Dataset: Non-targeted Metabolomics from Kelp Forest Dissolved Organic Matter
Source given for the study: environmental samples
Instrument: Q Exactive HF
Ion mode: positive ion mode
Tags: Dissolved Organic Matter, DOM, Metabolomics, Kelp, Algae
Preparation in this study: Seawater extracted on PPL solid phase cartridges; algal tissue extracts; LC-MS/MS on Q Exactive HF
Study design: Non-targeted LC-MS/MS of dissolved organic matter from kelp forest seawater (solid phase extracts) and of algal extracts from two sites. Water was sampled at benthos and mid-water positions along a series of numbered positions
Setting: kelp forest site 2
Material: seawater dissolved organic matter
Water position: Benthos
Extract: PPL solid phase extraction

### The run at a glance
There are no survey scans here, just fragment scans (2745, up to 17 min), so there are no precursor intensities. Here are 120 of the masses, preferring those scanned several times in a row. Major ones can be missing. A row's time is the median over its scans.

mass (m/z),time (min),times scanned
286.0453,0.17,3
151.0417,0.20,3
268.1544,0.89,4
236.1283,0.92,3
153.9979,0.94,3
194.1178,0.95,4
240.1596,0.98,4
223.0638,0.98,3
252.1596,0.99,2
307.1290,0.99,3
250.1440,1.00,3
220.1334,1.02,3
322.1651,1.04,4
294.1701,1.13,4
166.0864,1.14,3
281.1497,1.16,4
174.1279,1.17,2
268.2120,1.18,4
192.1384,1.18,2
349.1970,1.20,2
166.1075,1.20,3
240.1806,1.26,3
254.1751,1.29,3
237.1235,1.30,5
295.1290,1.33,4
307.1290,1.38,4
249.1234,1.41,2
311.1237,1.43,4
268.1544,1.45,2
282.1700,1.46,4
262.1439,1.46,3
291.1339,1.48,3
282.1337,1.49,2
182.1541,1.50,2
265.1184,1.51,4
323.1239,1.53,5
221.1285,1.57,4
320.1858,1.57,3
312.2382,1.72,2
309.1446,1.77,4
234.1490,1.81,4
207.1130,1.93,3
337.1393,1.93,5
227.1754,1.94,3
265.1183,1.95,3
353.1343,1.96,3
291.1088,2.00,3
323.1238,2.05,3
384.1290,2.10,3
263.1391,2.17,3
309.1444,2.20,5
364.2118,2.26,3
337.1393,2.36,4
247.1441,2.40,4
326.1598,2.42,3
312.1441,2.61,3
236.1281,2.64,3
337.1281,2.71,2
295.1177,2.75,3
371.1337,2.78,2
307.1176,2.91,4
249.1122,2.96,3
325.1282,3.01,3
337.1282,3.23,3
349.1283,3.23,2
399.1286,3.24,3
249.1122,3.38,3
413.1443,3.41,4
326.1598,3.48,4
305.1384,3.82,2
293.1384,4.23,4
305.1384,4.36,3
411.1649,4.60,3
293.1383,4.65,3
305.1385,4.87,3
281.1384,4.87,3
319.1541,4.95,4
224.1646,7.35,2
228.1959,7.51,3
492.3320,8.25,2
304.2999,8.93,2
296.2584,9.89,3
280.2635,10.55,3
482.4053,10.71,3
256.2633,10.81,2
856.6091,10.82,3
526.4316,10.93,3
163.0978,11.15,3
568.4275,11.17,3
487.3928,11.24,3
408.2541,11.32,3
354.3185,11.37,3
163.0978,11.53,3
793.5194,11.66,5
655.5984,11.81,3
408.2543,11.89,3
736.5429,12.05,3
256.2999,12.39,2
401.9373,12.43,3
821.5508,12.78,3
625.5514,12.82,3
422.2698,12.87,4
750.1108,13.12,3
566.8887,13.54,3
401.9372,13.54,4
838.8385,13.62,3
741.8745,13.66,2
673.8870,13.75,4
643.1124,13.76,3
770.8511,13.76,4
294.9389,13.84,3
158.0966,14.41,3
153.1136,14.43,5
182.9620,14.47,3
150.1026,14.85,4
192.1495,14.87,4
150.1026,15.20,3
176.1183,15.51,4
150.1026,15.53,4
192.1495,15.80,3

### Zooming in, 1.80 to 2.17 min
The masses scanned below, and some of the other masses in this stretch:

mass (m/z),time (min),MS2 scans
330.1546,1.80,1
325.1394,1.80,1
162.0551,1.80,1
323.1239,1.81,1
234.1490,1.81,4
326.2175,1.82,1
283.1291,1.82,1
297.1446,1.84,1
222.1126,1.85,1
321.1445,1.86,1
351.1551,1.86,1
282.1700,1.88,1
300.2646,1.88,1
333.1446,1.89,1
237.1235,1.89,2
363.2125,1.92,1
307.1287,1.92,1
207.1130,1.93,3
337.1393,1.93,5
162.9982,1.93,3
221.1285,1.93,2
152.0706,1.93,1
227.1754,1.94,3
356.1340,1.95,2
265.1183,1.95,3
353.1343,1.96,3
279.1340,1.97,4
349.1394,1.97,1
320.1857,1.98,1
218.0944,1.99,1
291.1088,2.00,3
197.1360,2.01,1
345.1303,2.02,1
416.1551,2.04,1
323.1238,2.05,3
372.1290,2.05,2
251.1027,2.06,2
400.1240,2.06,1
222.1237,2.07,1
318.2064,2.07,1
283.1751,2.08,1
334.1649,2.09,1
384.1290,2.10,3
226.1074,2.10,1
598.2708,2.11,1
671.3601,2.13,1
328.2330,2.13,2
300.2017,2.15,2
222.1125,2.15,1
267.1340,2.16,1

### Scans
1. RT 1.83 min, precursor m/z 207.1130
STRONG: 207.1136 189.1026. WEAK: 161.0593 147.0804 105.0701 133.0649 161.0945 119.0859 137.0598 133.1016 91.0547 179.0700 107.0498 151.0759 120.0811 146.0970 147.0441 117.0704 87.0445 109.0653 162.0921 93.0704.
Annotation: Composition C11H15N2O2+; not identified further.
Fragment ions: 207.1136 C11H15N2O2+ (precursor) | 189.1026 C11H13N2O+ (loss of H2O) | 162.0921 C10H12NO+ (loss of CH3NO) | 161.0593 C10H9O2+ (loss of CH6N2) | 151.0759 C9H11O2+ (loss of C2H4N2) | 147.0804 C10H11O+ (loss of CH4N2O) | 147.0441 C9H7O2+ (loss of C2H8N2) | 146.0970 C10H12N+ (loss of CH3NO2) | 137.0598 C8H9O2+ (loss of C3H6N2) | 133.1016 C10H13+ (loss of CH2N2O2) | 133.0649 C9H9O+ (loss of C2H6N2O) | 120.0811 C8H10N+ (loss of C3H5NO2) | 119.0859 C9H11+ (loss of C2H4N2O2) | 117.0704 C9H9+ (loss of C2H6N2O2) | 109.0653 C7H9O+ (loss of C4H6N2O) | 107.0498 C7H7O+ | 105.0701 C8H9+ | 93.0704 C7H9+ | 91.0547 C7H7+ | 87.0445 C4H7O2+

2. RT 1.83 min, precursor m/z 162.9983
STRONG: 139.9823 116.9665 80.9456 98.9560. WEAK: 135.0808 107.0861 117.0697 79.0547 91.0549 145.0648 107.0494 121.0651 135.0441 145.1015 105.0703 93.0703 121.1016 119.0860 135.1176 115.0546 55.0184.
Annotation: Reads as inorganic or metal-containing ion. This scan alone may not settle the call.

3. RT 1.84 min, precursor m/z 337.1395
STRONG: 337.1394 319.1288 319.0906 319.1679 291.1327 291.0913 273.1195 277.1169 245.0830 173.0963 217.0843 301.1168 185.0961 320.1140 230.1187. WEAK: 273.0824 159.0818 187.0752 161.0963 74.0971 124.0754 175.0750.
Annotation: Tentative composition C16H21N2O6+.

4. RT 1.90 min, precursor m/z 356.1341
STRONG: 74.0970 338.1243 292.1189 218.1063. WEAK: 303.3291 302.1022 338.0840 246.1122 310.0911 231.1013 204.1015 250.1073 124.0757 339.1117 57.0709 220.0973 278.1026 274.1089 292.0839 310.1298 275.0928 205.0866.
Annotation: C16H22NO8+; most likely C16H21NO8 as [M+H]+. No structure assigned.
Fragment ions: 338.1243 C16H20NO7+ (loss of H2O) | 310.1298 C15H20NO6+ (loss of CH2O2) | 292.1189 C15H18NO5+ (loss of CH2O2 + H2O) | 278.1026 C14H16NO5+ (loss of C2H6O3) | 275.0928 C15H15O5+ | 274.1089 C15H16NO4+ | 250.1073 C13H16NO4+ | 220.0973 C12H14NO3+ | 205.0866 C12H13O3+ | 124.0757 C7H10NO+ | 74.0970 C4H12N+ | 57.0709 C4H9+

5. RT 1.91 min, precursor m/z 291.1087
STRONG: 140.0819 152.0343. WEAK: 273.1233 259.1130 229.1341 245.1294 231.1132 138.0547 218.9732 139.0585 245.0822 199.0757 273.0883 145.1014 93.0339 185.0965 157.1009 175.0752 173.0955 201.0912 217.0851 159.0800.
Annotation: Tentative composition C13H15N4O4+.
Fragment ions: 152.0343 C7H6NO3+ | 140.0819 C6H10N3O+

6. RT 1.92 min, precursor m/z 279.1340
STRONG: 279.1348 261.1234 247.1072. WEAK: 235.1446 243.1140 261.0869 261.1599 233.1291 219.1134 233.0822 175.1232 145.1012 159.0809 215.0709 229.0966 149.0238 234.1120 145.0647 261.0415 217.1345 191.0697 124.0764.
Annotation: Tentative composition C14H19N2O4+.
Fragment ions: 279.1348 C14H19N2O4+ (precursor) | 261.1234 C14H17N2O3+ (loss of H2O) | 243.1140 C14H15N2O2+ (loss of 2 H2O) | 235.1446 C13H19N2O2+ (loss of CO2) | 233.1291 C13H17N2O2+ (loss of CH2O2) | 233.0822 C13H13O4+ (loss of CH6N2) | 219.1134 C12H15N2O2+ (loss of C2H4O2) | 217.1345 C13H17N2O+ (loss of CH2O3) | 215.0709 C13H11O3+ | 175.1232 C11H15N2+ | 159.0809 C11H11O+ | 149.0238 C8H5O3+ | 145.1012 C11H13+ | 145.0647 C10H9O+ | 124.0764 C7H10NO+

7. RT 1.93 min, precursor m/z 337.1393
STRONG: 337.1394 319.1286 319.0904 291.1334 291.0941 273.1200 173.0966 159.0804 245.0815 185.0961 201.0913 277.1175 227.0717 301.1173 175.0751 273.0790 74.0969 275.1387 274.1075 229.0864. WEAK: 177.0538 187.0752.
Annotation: Tentative composition C16H21N2O6+.
Fragment ions: 337.1394 C16H21N2O6+ (precursor) | 274.1075 C15H16NO4+ (loss of CH5NO2) | 245.0815 C14H13O4+ (loss of C2H8N2O2) | 229.0864 C14H13O3+ | 227.0717 C14H11O3+ | 201.0913 C13H13O2+ | 187.0752 C12H11O2+ | 185.0961 C13H13O+ | 175.0751 C11H11O2+ | 173.0966 C12H13O+ | 159.0804 C11H11O+ | 74.0969 C4H12N+

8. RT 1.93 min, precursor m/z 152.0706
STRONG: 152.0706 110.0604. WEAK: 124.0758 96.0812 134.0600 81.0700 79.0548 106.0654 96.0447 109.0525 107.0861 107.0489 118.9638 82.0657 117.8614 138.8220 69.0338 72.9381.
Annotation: Composition C8H10NO2+; not identified further.
Fragment ions: 152.0706 C8H10NO2+ (precursor) | 134.0600 C8H8NO+ (loss of H2O) | 124.0758 C7H10NO+ (loss of CO) | 110.0604 C6H8NO+ (loss of C2H2O) | 109.0525 C6H7NO+• | 107.0489 C7H7O+ (loss of CH3NO) | 106.0654 C7H8N+ (loss of CH2O2) | 96.0812 C6H10N+ (loss of C2O2) | 96.0447 C5H6NO+ (loss of C3H4O) | 82.0657 C5H8N+ (loss of C3H2O2) | 81.0700 C6H9+ (loss of C2HNO2) | 79.0548 C6H7+ (loss of C2H3NO2) | 69.0338 C4H5O+ (loss of C4H5NO)

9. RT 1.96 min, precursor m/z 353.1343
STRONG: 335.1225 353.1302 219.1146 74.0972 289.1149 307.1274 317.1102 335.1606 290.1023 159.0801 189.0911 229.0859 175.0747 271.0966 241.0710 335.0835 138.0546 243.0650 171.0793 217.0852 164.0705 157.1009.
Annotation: Tentative composition C16H21N2O7+. This scan alone may not settle the call.

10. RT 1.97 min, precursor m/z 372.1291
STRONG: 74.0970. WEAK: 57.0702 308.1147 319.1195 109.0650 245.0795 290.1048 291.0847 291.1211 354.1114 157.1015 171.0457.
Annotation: Low-mass fragments fit 109.0650 C7H9O+, 74.0970 C4H12N+, 57.0702 C4H9+. Formula: undetermined. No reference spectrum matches.

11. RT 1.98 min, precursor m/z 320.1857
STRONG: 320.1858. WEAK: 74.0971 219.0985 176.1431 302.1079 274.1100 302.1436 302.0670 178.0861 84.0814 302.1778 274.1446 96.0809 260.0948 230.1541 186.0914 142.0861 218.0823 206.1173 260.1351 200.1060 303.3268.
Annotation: C18H26NO4+; most likely C18H25NO4 as [M+H]+. No structure assigned.
Fragment ions: 320.1858 C18H26NO4+ (precursor) | 274.1446 C16H20NO3+ (loss of C2H6O) | 230.1541 C15H20NO+ (loss of C3H6O3) | 218.0823 C12H12NO3+ | 206.1173 C12H16NO2+ | 186.0914 C12H12NO+ | 178.0861 C10H12NO2+ | 176.1431 C12H18N+ | 142.0861 C7H12NO2+ | 96.0809 C6H10N+ | 84.0814 C5H10N+ | 74.0971 C4H12N+

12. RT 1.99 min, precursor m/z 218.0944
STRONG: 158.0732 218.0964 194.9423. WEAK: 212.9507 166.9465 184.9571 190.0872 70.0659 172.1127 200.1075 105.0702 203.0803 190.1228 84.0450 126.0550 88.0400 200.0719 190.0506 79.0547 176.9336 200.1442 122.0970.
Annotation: Neutral losses: C2H4O2 to 158.0732. Candidate ion formulas, none certain: C9H17NO3P+ 0.10. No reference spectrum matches.

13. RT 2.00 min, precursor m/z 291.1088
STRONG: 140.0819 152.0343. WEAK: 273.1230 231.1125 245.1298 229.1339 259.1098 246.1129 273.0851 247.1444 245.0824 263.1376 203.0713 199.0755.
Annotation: Tentative composition C13H15N4O4+.
Fragment ions: 152.0343 C7H6NO3+ | 140.0819 C6H10N3O+

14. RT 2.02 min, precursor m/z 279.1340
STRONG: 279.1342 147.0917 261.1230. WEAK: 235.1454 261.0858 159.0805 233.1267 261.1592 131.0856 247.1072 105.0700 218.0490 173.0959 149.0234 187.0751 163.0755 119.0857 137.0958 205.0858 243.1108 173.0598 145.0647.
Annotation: C14H19N2O4+; most likely C14H18N2O4 as [M+H]+. No structure assigned.
Chance of each structure for C14H18N2O4 [M+H]+: alpha-ribazole, Cc1cc2ncn(C3OC(CO)C(O)C3O)c2cc1C: 0.46 | something else: 0.54
Fragment ions: 279.1342 C14H19N2O4+ (precursor) | 235.1454 C13H19N2O2+ (loss of CO2) | 205.0858 C12H13O3+ (loss of C2H6N2O) | 187.0751 C12H11O2+ (loss of C2H8N2O2) | 173.0959 C12H13O+ | 173.0598 C11H9O2+ | 163.0755 C10H11O2+ | 159.0805 C11H11O+ | 149.0234 C8H5O3+ | 147.0917 C9H11N2+ | 145.0647 C10H9O+ | 137.0958 C9H13O+ | 131.0856 C10H11+ | 119.0857 C9H11+ | 105.0700 C8H9+

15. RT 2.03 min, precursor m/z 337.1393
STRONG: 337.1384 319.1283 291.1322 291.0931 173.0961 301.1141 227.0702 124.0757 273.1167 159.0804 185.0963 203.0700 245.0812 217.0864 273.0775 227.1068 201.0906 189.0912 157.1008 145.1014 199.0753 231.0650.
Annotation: Low-mass fragments fit 145.1014 C11H13+, 124.0757 C7H10NO+. Formula: undetermined. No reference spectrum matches.

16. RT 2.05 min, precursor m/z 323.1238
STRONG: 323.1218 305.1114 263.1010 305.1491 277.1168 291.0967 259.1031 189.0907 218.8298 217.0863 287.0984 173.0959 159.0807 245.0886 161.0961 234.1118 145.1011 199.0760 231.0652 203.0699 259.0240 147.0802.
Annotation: Formula: undetermined. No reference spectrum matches.

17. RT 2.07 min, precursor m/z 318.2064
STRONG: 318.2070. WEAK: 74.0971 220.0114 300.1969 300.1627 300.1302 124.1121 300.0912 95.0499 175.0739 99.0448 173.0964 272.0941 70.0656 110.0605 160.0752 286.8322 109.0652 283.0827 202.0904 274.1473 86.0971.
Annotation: Composition C19H28NO3+; not identified further.
Fragment ions: 318.2070 C19H28NO3+ (precursor) | 300.1969 C19H26NO2+ (loss of H2O) | 173.0964 C12H13O+ | 124.1121 C8H14N+ | 110.0605 C6H8NO+ | 109.0652 C7H9O+ | 99.0448 C5H7O2+ | 95.0499 C6H7O+ | 86.0971 C5H12N+ | 74.0971 C4H12N+ | 70.0656 C4H8N+

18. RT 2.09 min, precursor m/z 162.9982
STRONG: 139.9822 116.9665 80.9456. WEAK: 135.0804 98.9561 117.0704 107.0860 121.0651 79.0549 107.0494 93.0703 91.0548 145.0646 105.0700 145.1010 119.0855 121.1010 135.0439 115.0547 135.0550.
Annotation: Reads as inorganic or metal-containing ion.

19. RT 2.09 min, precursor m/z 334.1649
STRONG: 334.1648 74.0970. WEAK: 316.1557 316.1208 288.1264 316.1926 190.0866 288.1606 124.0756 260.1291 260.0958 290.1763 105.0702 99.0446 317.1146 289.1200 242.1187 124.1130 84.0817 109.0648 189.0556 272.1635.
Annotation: C18H24NO5+; most likely C18H23NO5 as [M+H]+. No structure assigned.
Chance of each structure for C18H23NO5 [M+H]+: COC1=C(C)C(=O)OC1=C1OC2CCCN3C(=O)CCC3C2C1C: 0.15 | something else: 0.85
Fragment ions: 334.1648 C18H24NO5+ (precursor) | 316.1557 C18H22NO4+ (loss of H2O) | 290.1763 C17H24NO3+ (loss of CO2) | 288.1606 C17H22NO3+ (loss of CH2O2) | 260.1291 C15H18NO3+ (loss of C3H6O2) | 242.1187 C15H16NO2+ (loss of C3H8O3) | 190.0866 C11H12NO2+ | 189.0556 C11H9O3+ | 124.1130 C8H14N+ | 124.0756 C7H10NO+ | 109.0648 C7H9O+ | 105.0702 C8H9+ | 99.0446 C5H7O2+ | 84.0817 C5H10N+ | 74.0970 C4H12N+

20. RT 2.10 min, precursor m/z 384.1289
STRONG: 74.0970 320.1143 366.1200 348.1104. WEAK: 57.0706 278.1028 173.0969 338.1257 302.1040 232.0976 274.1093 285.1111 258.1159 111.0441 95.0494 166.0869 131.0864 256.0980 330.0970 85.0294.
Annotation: Neutral losses: H2O to 366.1200, CH2O2 + H2O to 320.1143. Low-mass fragments fit 111.0441 C6H7O2+, 95.0494 C6H7O+, 74.0970 C4H12N+. Formula: undetermined. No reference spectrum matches.

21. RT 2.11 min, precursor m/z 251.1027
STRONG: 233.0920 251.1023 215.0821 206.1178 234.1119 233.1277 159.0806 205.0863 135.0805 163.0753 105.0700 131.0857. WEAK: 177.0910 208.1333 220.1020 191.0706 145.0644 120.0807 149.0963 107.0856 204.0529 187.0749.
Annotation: Composition C12H15N2O4+; not identified further.
Fragment ions: 251.1023 C12H15N2O4+ (precursor) | 233.0920 C12H13N2O3+ (loss of H2O) | 215.0821 C12H11N2O2+ (loss of 2 H2O) | 191.0706 C11H11O3+ (loss of CH4N2O) | 177.0910 C11H13O2+ (loss of CH2N2O2) | 163.0753 C10H11O2+ (loss of C2H4N2O2) | 159.0806 C11H11O+ (loss of CH4N2O3) | 149.0963 C10H13O+ | 145.0644 C10H9O+ | 135.0805 C9H11O+ | 131.0857 C10H11+ | 120.0807 C8H10N+ | 107.0856 C8H11+ | 105.0700 C8H9+

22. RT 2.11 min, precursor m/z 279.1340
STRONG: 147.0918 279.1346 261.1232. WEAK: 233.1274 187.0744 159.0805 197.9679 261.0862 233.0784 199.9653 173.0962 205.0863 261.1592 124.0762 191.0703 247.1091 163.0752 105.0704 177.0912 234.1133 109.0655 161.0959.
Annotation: C14H19N2O4+; most likely C14H18N2O4 as [M+H]+. No structure assigned.
Chance of each structure for C14H18N2O4 [M+H]+: alpha-ribazole, Cc1cc2ncn(C3OC(CO)C(O)C3O)c2cc1C: 0.12 | something else: 0.88
Fragment ions: 279.1346 C14H19N2O4+ (precursor) | 205.0863 C12H13O3+ (loss of C2H6N2O) | 173.0962 C12H13O+ | 159.0805 C11H11O+ | 147.0918 C9H11N2+ | 124.0762 C7H10NO+

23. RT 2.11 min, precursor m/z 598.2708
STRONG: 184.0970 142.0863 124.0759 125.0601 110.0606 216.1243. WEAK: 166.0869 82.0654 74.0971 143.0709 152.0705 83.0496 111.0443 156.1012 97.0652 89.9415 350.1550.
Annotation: Tentative composition C25H44NO15+.
Fragment ions: 216.1243 C10H18NO4+ | 184.0970 C9H14NO3+ | 166.0869 C9H12NO2+ | 142.0863 C7H12NO2+ | 125.0601 C7H9O2+ | 124.0759 C7H10NO+ | 110.0606 C6H8NO+ | 82.0654 C5H8N+ | 74.0971 C4H12N+

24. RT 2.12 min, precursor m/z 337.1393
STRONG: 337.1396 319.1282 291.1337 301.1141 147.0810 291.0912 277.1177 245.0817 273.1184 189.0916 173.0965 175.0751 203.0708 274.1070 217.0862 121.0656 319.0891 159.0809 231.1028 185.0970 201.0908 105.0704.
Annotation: Tentative composition C16H21N2O6+.
Fragment ions: 337.1396 C16H21N2O6+ (precursor) | 245.0817 C14H13O4+ (loss of C2H8N2O2) | 231.1028 C14H15O3+ | 217.0862 C13H13O3+ | 203.0708 C12H11O3+ | 201.0908 C13H13O2+ | 189.0916 C12H13O2+ | 185.0970 C13H13O+ | 175.0751 C11H11O2+ | 173.0965 C12H13O+ | 159.0809 C11H11O+ | 147.0810 C10H11O+ | 121.0656 C8H9O+ | 105.0704 C8H9+

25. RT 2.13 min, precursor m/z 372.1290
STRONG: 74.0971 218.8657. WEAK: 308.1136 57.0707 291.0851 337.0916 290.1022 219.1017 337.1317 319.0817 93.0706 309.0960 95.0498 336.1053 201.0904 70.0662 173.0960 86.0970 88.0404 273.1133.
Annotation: Tentative composition C16H22NO9+. The call may need more than this one scan.
Fragment ions: 319.0817 C16H15O7+ (loss of 2 H2O + NH3) | 308.1136 C15H18NO6+ (loss of CH2O2 + H2O) | 219.1017 C13H15O3+ | 173.0960 C12H13O+ | 95.0498 C6H7O+ | 93.0706 C7H9+ | 57.0707 C4H9+

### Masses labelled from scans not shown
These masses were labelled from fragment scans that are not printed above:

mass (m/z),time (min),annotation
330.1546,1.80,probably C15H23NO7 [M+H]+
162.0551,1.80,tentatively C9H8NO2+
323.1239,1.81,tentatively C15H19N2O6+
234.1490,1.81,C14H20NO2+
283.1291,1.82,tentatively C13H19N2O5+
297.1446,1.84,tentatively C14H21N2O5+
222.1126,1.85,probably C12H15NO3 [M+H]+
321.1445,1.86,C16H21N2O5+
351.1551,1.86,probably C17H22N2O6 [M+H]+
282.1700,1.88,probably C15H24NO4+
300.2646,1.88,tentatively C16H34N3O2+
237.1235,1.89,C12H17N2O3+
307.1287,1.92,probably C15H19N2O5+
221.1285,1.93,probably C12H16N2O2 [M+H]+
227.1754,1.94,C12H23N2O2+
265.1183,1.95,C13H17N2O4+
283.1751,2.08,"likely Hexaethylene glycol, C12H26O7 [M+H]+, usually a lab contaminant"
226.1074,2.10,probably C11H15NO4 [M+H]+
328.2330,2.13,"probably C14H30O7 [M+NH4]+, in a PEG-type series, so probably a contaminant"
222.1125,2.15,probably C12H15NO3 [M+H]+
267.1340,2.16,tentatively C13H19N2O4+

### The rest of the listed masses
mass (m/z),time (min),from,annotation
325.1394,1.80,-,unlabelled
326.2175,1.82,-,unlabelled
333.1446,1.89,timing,probably [M+H-H2O]+ of the molecule that gives 351.1551 (C17H22N2O6)
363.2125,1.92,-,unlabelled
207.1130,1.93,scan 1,C11H15N2O2+
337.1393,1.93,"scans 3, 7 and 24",tentatively C16H21N2O6+
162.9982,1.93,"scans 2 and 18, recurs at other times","probably an inorganic or metal-containing ion (perhaps background, or a peak's tail)"
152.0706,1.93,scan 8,C8H10NO2+
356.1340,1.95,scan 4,probably C16H21NO8 [M+H]+
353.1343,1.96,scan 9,tentatively C16H21N2O7+
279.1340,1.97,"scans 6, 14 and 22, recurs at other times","probably C14H18N2O4 [M+H]+ (perhaps background, or a peak's tail)"
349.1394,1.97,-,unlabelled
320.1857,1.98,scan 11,probably C18H25NO4 [M+H]+
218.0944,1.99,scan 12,unlabelled
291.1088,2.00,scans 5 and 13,tentatively C13H15N4O4+
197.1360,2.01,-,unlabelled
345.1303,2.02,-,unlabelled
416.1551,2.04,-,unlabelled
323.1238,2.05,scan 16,unlabelled
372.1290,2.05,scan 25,tentatively C16H22NO9+
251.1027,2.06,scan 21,C12H15N2O4+
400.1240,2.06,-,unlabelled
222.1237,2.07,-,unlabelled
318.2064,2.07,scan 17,C19H28NO3+
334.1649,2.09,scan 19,probably C18H23NO5 [M+H]+
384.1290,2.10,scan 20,unlabelled
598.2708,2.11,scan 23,tentatively C25H44NO15+
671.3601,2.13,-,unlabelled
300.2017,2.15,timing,"probably [M+NH4]+ of the molecule that gives 283.1751 (likely Hexaethylene glycol), usually a lab contaminant"

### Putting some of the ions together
- At 1.86 min, 2 masses probably come from one molecule, C17H22N2O6: 351.1551 [M+H]+ and 333.1446 [M+H-H2O]+.
- At 2.08 min, 2 masses probably come from one molecule, likely Hexaethylene glycol (C12H26O7), usually a lab contaminant: 283.1751 [M+H]+ and 300.2017 [M+NH4]+.